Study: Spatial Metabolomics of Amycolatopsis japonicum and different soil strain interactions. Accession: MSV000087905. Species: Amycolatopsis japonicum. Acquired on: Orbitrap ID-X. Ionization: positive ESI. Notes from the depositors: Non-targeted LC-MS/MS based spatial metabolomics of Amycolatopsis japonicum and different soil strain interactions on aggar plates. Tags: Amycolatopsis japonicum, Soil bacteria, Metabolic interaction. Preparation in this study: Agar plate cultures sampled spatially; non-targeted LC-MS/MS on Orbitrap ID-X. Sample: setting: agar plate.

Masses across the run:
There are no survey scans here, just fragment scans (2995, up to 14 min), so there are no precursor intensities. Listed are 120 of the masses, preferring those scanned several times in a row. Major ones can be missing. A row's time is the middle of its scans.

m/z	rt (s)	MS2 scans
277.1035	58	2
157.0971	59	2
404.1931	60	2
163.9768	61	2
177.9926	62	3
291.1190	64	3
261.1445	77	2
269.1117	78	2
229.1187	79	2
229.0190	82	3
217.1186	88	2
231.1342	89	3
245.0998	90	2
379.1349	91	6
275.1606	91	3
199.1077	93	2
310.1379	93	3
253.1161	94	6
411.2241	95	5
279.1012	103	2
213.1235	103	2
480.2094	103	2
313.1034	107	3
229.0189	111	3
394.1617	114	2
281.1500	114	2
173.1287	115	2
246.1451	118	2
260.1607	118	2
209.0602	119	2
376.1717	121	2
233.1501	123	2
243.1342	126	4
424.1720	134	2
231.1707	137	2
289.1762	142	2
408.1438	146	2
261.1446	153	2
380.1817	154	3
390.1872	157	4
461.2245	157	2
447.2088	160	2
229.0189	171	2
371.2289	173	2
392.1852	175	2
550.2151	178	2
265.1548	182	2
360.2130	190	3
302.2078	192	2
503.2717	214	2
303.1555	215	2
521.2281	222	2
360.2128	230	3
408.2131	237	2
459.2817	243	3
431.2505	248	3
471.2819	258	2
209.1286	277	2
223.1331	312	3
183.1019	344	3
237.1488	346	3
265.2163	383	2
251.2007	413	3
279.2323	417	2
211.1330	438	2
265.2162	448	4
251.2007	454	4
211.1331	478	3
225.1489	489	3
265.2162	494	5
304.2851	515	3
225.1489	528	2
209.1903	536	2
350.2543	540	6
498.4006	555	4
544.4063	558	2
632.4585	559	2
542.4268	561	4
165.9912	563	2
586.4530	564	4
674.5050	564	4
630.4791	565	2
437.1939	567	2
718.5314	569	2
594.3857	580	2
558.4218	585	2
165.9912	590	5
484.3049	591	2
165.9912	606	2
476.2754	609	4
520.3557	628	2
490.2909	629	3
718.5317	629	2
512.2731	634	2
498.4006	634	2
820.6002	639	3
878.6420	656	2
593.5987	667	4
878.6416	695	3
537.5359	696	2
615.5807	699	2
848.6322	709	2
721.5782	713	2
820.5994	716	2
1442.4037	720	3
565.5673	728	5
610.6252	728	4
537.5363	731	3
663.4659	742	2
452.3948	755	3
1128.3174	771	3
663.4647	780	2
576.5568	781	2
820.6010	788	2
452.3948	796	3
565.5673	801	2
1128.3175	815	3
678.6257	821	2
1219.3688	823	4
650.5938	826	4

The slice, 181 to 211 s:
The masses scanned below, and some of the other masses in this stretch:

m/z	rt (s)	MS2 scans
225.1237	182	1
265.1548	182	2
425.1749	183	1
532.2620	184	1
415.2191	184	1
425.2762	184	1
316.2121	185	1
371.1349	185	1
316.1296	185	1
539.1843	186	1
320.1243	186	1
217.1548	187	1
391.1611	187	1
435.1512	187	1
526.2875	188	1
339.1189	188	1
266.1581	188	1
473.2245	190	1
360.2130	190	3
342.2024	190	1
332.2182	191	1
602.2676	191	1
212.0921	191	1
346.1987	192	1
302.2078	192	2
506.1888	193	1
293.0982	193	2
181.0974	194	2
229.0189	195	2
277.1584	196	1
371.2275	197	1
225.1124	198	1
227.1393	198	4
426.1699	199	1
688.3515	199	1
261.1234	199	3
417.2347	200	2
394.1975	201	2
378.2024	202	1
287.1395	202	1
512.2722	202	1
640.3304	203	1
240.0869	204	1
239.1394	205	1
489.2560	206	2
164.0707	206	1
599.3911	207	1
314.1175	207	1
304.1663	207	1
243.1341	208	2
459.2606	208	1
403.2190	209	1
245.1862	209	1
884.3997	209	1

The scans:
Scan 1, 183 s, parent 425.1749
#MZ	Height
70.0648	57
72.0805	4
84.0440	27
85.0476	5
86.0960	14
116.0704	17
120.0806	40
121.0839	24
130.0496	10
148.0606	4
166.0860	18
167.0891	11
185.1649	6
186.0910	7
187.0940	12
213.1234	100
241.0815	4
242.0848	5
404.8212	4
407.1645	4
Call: Ion C19H26N3O8+, likely [M+H]+ of C19H25N3O8; structure open. What was isolated is the M+1 isotope of that ion. Estimated probability 0.92.

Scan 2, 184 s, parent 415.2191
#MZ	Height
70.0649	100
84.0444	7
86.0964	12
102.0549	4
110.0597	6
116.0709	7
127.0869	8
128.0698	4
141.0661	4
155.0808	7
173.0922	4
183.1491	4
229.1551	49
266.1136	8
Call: Ion C18H31N4O7+, likely [M+H]+ of C18H30N4O7; structure open. Estimated probability 0.99. Likely class: Polypeptides.
Ranked candidates for C18H30N4O7 [M+H]+:
- CCC(C)C(NC(=O)C1CCCN1C(=O)CNC(=O)C(N)CCC(=O)O)C(=O)O (in silico): 6%
- CC(C)CC(NC(=O)C1CCCN1C(=O)CNC(=O)C(N)CCC(=O)O)C(=O)O (in silico): 4%
- none of these: 90%
Annotated peaks:
- 266.1136: C12H16N3O4+
- 229.1551: C11H21N2O3+
- 173.0922: C7H13N2O3+
- 155.0808: C7H11N2O2+
- 127.0869: C6H11N2O+
- 116.0709: C5H10NO2+
- 110.0597: C6H8NO+
- 86.0964: C5H12N+
- 84.0444: C4H6NO+
- 70.0649: C4H8N+

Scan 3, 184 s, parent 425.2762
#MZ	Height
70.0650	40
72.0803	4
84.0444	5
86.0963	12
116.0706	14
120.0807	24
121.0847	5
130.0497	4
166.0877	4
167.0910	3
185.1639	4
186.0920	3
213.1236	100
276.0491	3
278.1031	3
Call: Ion C21H37N4O5+, likely [M+H]+ of C21H36N4O5; structure open. Estimated probability 0.95.
Ranked candidates for C21H36N4O5 [M+H]+:
- CC(C)CC(N)C(=O)NC(C(=O)N1CCCC1C(=O)N1CCCC1C(=O)O)C(C)C: 23%
- CCC(C)C(N)C(=O)NC(C(=O)N1CCCC1C(=O)N1CCCC1C(=O)O)C(C)C (in silico): 4%
- none of these: 73%
Annotated peaks:
- 213.1236: C10H17N2O3+
- 185.1639: C10H21N2O+
- 120.0807: C8H10N+
- 116.0706: C5H10NO2+
- 86.0963: C5H12N+
- 84.0444: C4H6NO+
- 70.0650: C4H8N+

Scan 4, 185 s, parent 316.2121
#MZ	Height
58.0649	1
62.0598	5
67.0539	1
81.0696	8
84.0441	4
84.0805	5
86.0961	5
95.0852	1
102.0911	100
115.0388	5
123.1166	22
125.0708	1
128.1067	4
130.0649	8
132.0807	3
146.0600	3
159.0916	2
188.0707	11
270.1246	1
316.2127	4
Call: Ion C16H30NO5+, likely [M+H]+ of C16H29NO5; structure open. Estimated probability 0.95. Likely class: Fatty Acyls.
Ranked candidates for C16H29NO5 [M+H]+:
- COC(=O)CCC(=O)OCCN1C(C)(C)CC(O)CC1(C)C: 10%
- CC1(C)CC(OC(=O)CCCC(=O)O)CC(C)(C)N1CCO (in silico): 4%
- COC(=O)CCC(=O)OC1CC(C)(C)N(CCO)C(C)(C)C1 (in silico): 4%
- none of these: 82%
Annotated peaks:
- 316.2127: precursor
- 130.0649: C9H8N+
- 128.1067: C7H14NO+
- 123.1166: C9H15+
- 115.0388: C5H7O3+
- 102.0911: C5H12NO+
- 86.0961: C5H12N+
- 84.0805: C5H10N+
- 81.0696: C6H9+
- 62.0598: C2H8NO+

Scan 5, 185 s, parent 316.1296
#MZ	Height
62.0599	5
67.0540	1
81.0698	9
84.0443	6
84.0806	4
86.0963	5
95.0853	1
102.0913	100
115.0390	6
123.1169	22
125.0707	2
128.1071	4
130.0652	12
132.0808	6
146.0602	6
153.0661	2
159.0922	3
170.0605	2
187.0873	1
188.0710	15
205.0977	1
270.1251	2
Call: Tentative composition C16H18N3O4+. Estimated probability 0.61.
Ranked candidates for C16H17N3O4 [M+H]+:
- PyroGlu-Trp, O=C1CCC(C(=O)NC(Cc2c[nH]c3ccccc23)C(=O)O)N1: 41%
- none of these: 59%
Annotated peaks:
- 188.0710: C11H10NO2+
- 146.0602: C9H8NO+
- 132.0808: C9H10N+
- 130.0652: C9H8N+
- 115.0390: C5H7O3+
- 102.0913: C5H12NO+
- 86.0963: C5H12N+
- 84.0443: C4H6NO+
- 81.0698: C6H9+
- 62.0599: C2H8NO+

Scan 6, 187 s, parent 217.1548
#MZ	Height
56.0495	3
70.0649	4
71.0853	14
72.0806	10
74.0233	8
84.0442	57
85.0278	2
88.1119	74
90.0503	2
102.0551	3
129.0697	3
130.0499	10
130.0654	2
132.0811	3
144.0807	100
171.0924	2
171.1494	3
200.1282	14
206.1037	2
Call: Ion C10H21N2O3+, likely [M+H]+ of C10H20N2O3; structure open. Estimated probability 0.97.
Ranked candidates for C10H20N2O3 [M+H]+:
- 2-amino-5-oxo-5-(pentylamino)pentanoic acid, CCCCCNC(=O)CCC(N)C(=O)O: 18%
- 2-amino-5-(2-methylbutylamino)-5-oxopentanoic acid, CCC(C)CNC(=O)CCC(N)C(=O)O (in silico): 7%
- CC(C)CCNC(=O)CCC(N)C(=O)O (in silico): 5%
- none of these: 70%
Annotated peaks:
- 200.1282: C10H18NO3+ (NH3 lost)
- 130.0499: C5H8NO3+ (C5H13N lost)
- 88.1119: C5H14N+
- 84.0442: C4H6NO+
- 74.0233: C2H4NO2+
- 72.0806: C4H10N+
- 71.0853: C5H11+
- 70.0649: C4H8N+

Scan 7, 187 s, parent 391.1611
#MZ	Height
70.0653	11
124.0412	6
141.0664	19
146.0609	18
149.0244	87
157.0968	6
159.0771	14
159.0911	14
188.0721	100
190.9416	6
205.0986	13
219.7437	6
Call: Low-mass fragments fit 159.0911 C10H11N2+, 157.0968 C7H13N2O2+, 70.0653 C4H8N+.

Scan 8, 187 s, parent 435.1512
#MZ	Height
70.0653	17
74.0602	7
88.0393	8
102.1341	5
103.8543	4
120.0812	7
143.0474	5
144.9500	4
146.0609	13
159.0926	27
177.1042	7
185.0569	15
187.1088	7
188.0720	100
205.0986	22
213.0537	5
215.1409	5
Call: Low-mass fragments fit 120.0812 C8H10N+, 88.0393 C3H6NO2+, 74.0602 C3H8NO+, 70.0653 C4H8N+. Commonly read as 70.0653 (proline immonium), though other structures fit.

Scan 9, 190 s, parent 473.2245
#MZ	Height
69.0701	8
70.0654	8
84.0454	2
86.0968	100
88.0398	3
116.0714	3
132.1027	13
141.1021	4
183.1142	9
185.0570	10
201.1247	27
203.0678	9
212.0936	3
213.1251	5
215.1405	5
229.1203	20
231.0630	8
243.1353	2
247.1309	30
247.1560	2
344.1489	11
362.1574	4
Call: Ion C20H33N4O9+, likely [M+H]+ of C20H32N4O9; structure open. This scan alone may not settle the call. Estimated probability 0.91.
Annotated peaks:
- 344.1489: C19H22NO5+
- 247.1309: C13H17N3O2+•
- 229.1203: C13H15N3O+•
- 132.1027: C6H14NO2+
- 86.0968: C5H12N+
- 70.0654: C4H8N+
- 69.0701: C5H9+

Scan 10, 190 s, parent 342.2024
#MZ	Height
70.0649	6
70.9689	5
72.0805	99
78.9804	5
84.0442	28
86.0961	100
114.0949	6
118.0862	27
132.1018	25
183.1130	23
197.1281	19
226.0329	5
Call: Composition C16H28N3O5+; not identified further. Estimated probability 1.00.
Ranked candidates:
- Glu-Ile-Val, CCC(C)C(NC(=O)C(N)CCC(=O)O)C(=O)NC(C(=O)O)C(C)C as [M+H-H2O]+: 11%
- CCC(C)C(NC(=O)C1CCC(=O)N1)C(=O)NC(C(=O)O)C(C)C as [M+H]+ (in silico): 9%
- none of these: 80%
Annotated peaks:
- 197.1281: C10H17N2O2+
- 183.1130: C9H15N2O2+
- 132.1018: C6H14NO2+
- 118.0862: C5H12NO2+
- 86.0961: C5H12N+
- 84.0442: C4H6NO+
- 72.0805: C4H10N+
- 70.0649: C4H8N+

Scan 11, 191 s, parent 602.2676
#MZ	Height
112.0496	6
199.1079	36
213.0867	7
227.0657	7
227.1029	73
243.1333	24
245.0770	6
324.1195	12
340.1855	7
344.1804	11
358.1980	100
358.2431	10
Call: Ion C25H40N5O12+, likely [M+H]+ of C25H39N5O12; structure open. Estimated probability 0.98.
Annotated peaks:
- 344.1804: C15H26N3O6+
- 340.1855: C16H26N3O5+
- 324.1195: C14H18N3O6+
- 245.0770: C9H13N2O6+
- 243.1333: C11H19N2O4+
- 227.1029: C10H15N2O4+
- 227.0657: C9H11N2O5+
- 213.0867: C9H13N2O4+
- 199.1079: C9H15N2O3+
- 112.0496: C4H6N3O+

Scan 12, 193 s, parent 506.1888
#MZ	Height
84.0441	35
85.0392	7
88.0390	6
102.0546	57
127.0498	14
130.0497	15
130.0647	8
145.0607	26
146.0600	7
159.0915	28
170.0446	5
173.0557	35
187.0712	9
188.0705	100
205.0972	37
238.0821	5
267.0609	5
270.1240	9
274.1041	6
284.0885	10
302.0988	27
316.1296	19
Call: Ion C22H28N5O9+, likely [M+H]+ of C22H27N5O9; structure open. Estimated probability 0.97. Likely class: Polypeptides.
Ranked candidates for C22H27N5O9 [M+H]+:
- NC(CC(=O)O)C(=O)NCC(=O)NC(CCC(=O)O)C(=O)NC(Cc1c[nH]c2ccccc12)C(=O)O (in silico): 21%
- none of these: 79%
Annotated peaks:
- 316.1296: C16H18N3O4+
- 302.0988: C11H16N3O7+
- 274.1041: C10H16N3O6+
- 270.1240: C15H16N3O2+
- 267.0609: C11H11N2O6+
- 238.0821: C10H12N3O4+
- 205.0972: C11H13N2O2+
- 188.0705: C11H10NO2+
- 187.0712: C7H11N2O4+
- 173.0557: C6H9N2O4+
- 170.0446: C7H8NO4+
- 159.0915: C10H11N2+
- 146.0600: C9H8NO+
- 145.0607: C5H9N2O3+
- 130.0647: C9H8N+
- 130.0497: C5H8NO3+
- 127.0498: C5H7N2O2+
- 102.0546: C4H8NO2+
- 88.0390: C3H6NO2+
- 85.0392: C3H5N2O+
- 84.0441: C4H6NO+

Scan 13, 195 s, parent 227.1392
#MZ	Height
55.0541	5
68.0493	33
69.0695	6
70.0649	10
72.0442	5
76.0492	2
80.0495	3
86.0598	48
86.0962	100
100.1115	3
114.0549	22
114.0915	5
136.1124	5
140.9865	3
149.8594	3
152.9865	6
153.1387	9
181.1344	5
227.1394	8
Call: C11H18N2O3, [M+H]+: cyclo(L-Leu-L-4-Hyp) or an isomer (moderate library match). CC(C)CC1NC(=O)C2CC(O)CN2C1=O.
Annotated peaks:
- 227.1394: precursor
- 153.1387: C9H17N2+ (C2H2O3 lost)
- 136.1124: C9H14N+ (C2H5NO3 lost)
- 114.0915: C6H12NO+
- 114.0549: C5H8NO2+
- 86.0962: C5H12N+
- 86.0598: C4H8NO+
- 80.0495: C5H6N+
- 72.0442: C3H6NO+
- 70.0649: C4H8N+
- 69.0695: C5H9+
- 68.0493: C4H6N+

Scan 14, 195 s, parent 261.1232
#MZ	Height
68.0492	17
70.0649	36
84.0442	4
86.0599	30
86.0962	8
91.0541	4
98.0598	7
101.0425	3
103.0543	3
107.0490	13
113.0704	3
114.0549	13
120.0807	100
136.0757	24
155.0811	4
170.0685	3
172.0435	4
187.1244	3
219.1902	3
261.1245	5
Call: Ion C14H17N2O3+, likely [M+H]+ of C14H16N2O3; structure open. Estimated probability 0.94.
Annotated peaks:
- 261.1245: precursor
- 155.0811: C7H11N2O2+
- 136.0757: C8H10NO+
- 120.0807: C8H10N+
- 114.0549: C5H8NO2+
- 107.0490: C7H7O+
- 98.0598: C5H8NO+
- 86.0962: C5H12N+
- 86.0599: C4H8NO+
- 84.0442: C4H6NO+
- 70.0649: C4H8N+
- 68.0492: C4H6N+

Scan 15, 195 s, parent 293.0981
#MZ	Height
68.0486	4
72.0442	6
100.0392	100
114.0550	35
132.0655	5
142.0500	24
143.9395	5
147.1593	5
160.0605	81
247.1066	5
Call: [M+H]+ of EDDS (C10H16N2O8); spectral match. O=C(O)CC(NCCNC(CC(=O)O)C(=O)O)C(=O)O Isomers are not excluded.
Annotated peaks:
- 160.0605: C6H10NO4+
- 142.0500: C6H8NO3+
- 132.0655: C5H10NO3+
- 114.0550: C5H8NO2+
- 100.0392: C4H6NO2+
- 72.0442: C3H6NO+
- 68.0486: C4H6N+

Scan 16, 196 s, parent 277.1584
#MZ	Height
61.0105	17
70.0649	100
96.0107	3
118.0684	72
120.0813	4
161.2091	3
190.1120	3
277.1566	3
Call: Ion C12H25N2O3S+, likely [M+H]+ of C12H24N2O3S; structure open. Estimated probability 0.99.
Annotated peaks:
- 277.1566: precursor
- 120.0813: C8H10N+
- 118.0684: C5H12NS+
- 70.0649: C4H8N+
- 61.0105: C2H5S+

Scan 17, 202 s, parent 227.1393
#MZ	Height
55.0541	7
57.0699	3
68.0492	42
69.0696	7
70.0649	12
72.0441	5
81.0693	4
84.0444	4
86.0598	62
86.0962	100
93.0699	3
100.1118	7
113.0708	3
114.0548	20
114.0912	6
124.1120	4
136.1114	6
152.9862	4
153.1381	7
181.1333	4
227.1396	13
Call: Formula C11H18N2O3, ion [M+H]+. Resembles cyclo(L-Leu-L-4-Hyp) (C(C(C)C)C1NC(=O)C2CC(O)CN2C1=O) but not peak for peak; possibly an isomer.
Annotated peaks:
- 227.1396: precursor
- 181.1333: C10H17N2O+ (CH2O2 lost)
- 153.1381: C9H17N2+ (C2H2O3 lost)
- 136.1114: C9H14N+ (C2H5NO3 lost)
- 124.1120: C8H14N+
- 114.0912: C6H12NO+
- 114.0548: C5H8NO2+
- 93.0699: C7H9+
- 86.0962: C5H12N+
- 86.0598: C4H8NO+
- 81.0693: C6H9+
- 72.0441: C3H6NO+
- 70.0649: C4H8N+
- 69.0696: C5H9+
- 68.0492: C4H6N+

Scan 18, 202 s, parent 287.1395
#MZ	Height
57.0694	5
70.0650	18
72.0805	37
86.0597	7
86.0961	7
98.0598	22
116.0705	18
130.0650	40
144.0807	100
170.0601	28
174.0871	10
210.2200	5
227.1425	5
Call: Composition C16H19N2O3+; not identified further. Estimated probability 0.99. Likely class: Carboxylic acids and derivatives.
Annotated peaks:
- 170.0601: C11H8NO+
- 144.0807: C10H10N+
- 130.0650: C9H8N+
- 116.0705: C5H10NO2+
- 98.0598: C5H8NO+
- 86.0961: C5H12N+
- 86.0597: C4H8NO+
- 72.0805: C4H10N+
- 70.0650: C4H8N+
- 57.0694: C4H9+

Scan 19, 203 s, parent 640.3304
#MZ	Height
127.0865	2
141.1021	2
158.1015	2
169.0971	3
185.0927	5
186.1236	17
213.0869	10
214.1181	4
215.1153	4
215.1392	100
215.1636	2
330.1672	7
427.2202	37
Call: Ion C28H46N7O10+, likely [M+H]+ of C28H45N7O10; structure open. Estimated probability 0.96.
Ranked candidates for C28H45N7O10 [M+H]+:
- CC(C)C(NC(=O)C1CCCN1C(=O)C(CC(=O)O)NC(=O)C1CCCN1C(=O)C(NC(=O)C(N)CC(N)=O)C(C)C)C(=O)O (in silico): 14%
- none of these: 86%
Annotated peaks:
- 330.1672: C15H20N7O2+
- 215.1392: C10H19N2O3+
- 213.0869: C9H13N2O4+
- 186.1236: C8H16N3O2+
- 185.0927: C8H13N2O3+

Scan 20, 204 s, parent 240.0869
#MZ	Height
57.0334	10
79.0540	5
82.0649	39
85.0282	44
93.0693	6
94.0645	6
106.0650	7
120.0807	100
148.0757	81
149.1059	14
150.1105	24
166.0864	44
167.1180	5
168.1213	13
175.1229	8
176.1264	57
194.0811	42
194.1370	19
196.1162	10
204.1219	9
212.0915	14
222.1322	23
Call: Composition C11H14NO5+; not identified further. Estimated probability 0.92.
Annotated peaks:
- 212.0915: C10H14NO4+ (CO lost)
- 194.0811: C10H12NO3+ (CH2O2 lost)
- 166.0864: C9H12NO2+ (C2H2O3 lost)
- 148.0757: C9H10NO+ (C2H4O4 lost)
- 120.0807: C8H10N+
- 106.0650: C7H8N+
- 94.0645: C6H8N+
- 93.0693: C7H9+
- 85.0282: C4H5O2+
- 82.0649: C5H8N+
- 79.0540: C6H7+
- 57.0334: C3H5O+

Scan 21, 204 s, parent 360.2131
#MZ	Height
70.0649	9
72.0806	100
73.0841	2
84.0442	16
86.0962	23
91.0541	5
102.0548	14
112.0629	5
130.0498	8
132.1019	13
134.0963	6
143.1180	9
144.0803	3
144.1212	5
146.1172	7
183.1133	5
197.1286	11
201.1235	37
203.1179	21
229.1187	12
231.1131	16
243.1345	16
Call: Ion C16H30N3O6+, likely [M+H]+ of C16H29N3O6; structure open. Estimated probability 0.96.
Annotated peaks:
- 243.1345: C11H19N2O4+
- 231.1131: C13H15N2O2+
- 229.1187: C10H17N2O4+
- 201.1235: C9H17N2O3+
- 197.1286: C10H17N2O2+
- 183.1133: C9H15N2O2+
- 146.1172: C7H16NO2+
- 143.1180: C7H15N2O+
- 134.0963: C9H12N+
- 132.1019: C6H14NO2+
- 130.0498: C5H8NO3+
- 102.0548: C4H8NO2+
- 91.0541: C7H7+
- 86.0962: C5H12N+
- 84.0442: C4H6NO+
- 72.0806: C4H10N+
- 70.0649: C4H8N+

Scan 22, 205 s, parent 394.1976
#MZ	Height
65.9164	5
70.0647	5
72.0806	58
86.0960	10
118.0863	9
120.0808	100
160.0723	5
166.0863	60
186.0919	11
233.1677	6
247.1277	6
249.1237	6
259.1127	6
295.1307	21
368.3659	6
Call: Ion C19H28N3O6+, likely [M+H]+ of C19H27N3O6; structure open. Estimated probability 0.94.
Ranked candidates for C19H27N3O6 [M+H]+:
- Glu-Phe-Val, CC(C)C(NC(=O)C(Cc1ccccc1)NC(=O)C(N)CCC(=O)O)C(=O)O: 49%
- none of these: 51%
Annotated peaks:
- 295.1307: C17H17N3O2+•
- 249.1237: C13H17N2O3+
- 247.1277: C10H19N2O5+
- 186.0919: C12H12NO+
- 166.0863: C9H12NO2+
- 160.0723: C5H10N3O3+
- 120.0808: C8H10N+
- 118.0863: C5H12NO2+
- 86.0960: C5H12N+
- 72.0806: C4H10N+
- 70.0647: C4H8N+

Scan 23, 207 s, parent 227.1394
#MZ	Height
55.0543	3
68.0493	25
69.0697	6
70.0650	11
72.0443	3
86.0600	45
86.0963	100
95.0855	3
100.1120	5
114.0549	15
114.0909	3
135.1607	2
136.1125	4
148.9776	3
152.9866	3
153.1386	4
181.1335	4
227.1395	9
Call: Level 3: C11H18N2O3 | [M+H]+ | cyclo(L-Leu-L-4-Hyp) or isomer | CC(C)CC1NC(=O)C2CC(O)CN2C1=O.
Annotated peaks:
- 227.1395: precursor
- 181.1335: C10H17N2O+ (CH2O2 lost)
- 153.1386: C9H17N2+ (C2H2O3 lost)
- 136.1125: C9H14N+ (C2H5NO3 lost)
- 114.0909: C6H12NO+
- 114.0549: C5H8NO2+
- 86.0963: C5H12N+
- 86.0600: C4H8NO+
- 68.0493: C4H6N+

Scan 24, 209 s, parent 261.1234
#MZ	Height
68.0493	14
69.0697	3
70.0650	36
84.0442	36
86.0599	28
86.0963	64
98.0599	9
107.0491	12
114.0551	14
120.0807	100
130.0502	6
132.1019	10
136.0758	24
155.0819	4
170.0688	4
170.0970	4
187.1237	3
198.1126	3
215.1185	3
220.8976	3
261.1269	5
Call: Composition C14H17N2O3+; not identified further. Estimated probability 1.00.
Annotated peaks:
- 155.0819: C7H11N2O2+
- 136.0758: C8H10NO+
- 130.0502: C5H8NO3+
- 120.0807: C8H10N+
- 114.0551: C5H8NO2+
- 107.0491: C7H7O+
- 98.0599: C5H8NO+
- 86.0963: C5H12N+
- 86.0599: C4H8NO+
- 84.0442: C4H6NO+
- 70.0650: C4H8N+
- 68.0493: C4H6N+

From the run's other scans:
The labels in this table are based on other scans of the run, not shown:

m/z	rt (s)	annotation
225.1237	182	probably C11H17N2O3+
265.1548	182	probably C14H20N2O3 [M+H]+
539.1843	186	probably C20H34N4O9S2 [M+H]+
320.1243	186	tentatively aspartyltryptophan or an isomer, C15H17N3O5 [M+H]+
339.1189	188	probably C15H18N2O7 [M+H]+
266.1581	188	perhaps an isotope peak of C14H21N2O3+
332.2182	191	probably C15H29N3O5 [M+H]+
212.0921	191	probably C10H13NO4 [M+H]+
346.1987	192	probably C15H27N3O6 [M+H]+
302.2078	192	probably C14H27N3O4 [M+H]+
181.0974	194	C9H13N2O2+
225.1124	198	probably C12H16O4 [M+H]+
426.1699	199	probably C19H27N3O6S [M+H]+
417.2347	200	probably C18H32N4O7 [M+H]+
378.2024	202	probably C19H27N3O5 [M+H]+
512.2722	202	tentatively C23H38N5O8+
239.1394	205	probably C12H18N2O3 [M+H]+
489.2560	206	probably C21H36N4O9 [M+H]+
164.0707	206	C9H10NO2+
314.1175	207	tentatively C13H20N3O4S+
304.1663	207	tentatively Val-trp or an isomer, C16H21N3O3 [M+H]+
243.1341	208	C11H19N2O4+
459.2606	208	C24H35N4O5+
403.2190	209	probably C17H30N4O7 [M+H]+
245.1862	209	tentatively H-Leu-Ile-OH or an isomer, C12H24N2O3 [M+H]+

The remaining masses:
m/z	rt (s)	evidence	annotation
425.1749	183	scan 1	perhaps an isotope peak of C19H26N3O8+
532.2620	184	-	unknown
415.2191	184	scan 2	probably C18H30N4O7 [M+H]+
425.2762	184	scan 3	probably C21H36N4O5 [M+H]+
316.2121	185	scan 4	probably C16H29NO5 [M+H]+
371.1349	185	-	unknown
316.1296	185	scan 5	tentatively C16H18N3O4+
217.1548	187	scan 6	probably C10H20N2O3 [M+H]+
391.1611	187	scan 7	unknown
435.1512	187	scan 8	unknown
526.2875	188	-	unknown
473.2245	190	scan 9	probably C20H32N4O9 [M+H]+
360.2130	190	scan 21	probably C16H29N3O6 [M+H]+
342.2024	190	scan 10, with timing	probably [M+H-H2O]+ of the molecule that gives 360.2130 (C16H29N3O6)
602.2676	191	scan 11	probably C25H39N5O12 [M+H]+
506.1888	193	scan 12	probably C22H27N5O9 [M+H]+
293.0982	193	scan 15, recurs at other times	putatively EDDS, C10H16N2O8 [M+H]+ (perhaps background, or a peak's tail)
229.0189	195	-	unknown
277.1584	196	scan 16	probably C12H24N2O3S [M+H]+
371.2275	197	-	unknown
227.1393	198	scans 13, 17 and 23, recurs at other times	tentatively cyclo(L-Leu-L-4-Hyp) or an isomer, C11H18N2O3 [M+H]+ (perhaps background, or a peak's tail)
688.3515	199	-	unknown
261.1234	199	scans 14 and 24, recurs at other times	probably C14H16N2O3 [M+H]+ (perhaps background, or a peak's tail)
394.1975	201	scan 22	probably C19H27N3O6 [M+H]+
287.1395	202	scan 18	C16H19N2O3+
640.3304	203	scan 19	probably C28H45N7O10 [M+H]+
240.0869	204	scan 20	C11H14NO5+
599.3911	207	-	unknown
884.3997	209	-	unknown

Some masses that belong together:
- At 190 s, 2 masses probably come from one molecule, C16H29N3O6: 360.2130 [M+H]+ and 342.2024 [M+H-H2O]+.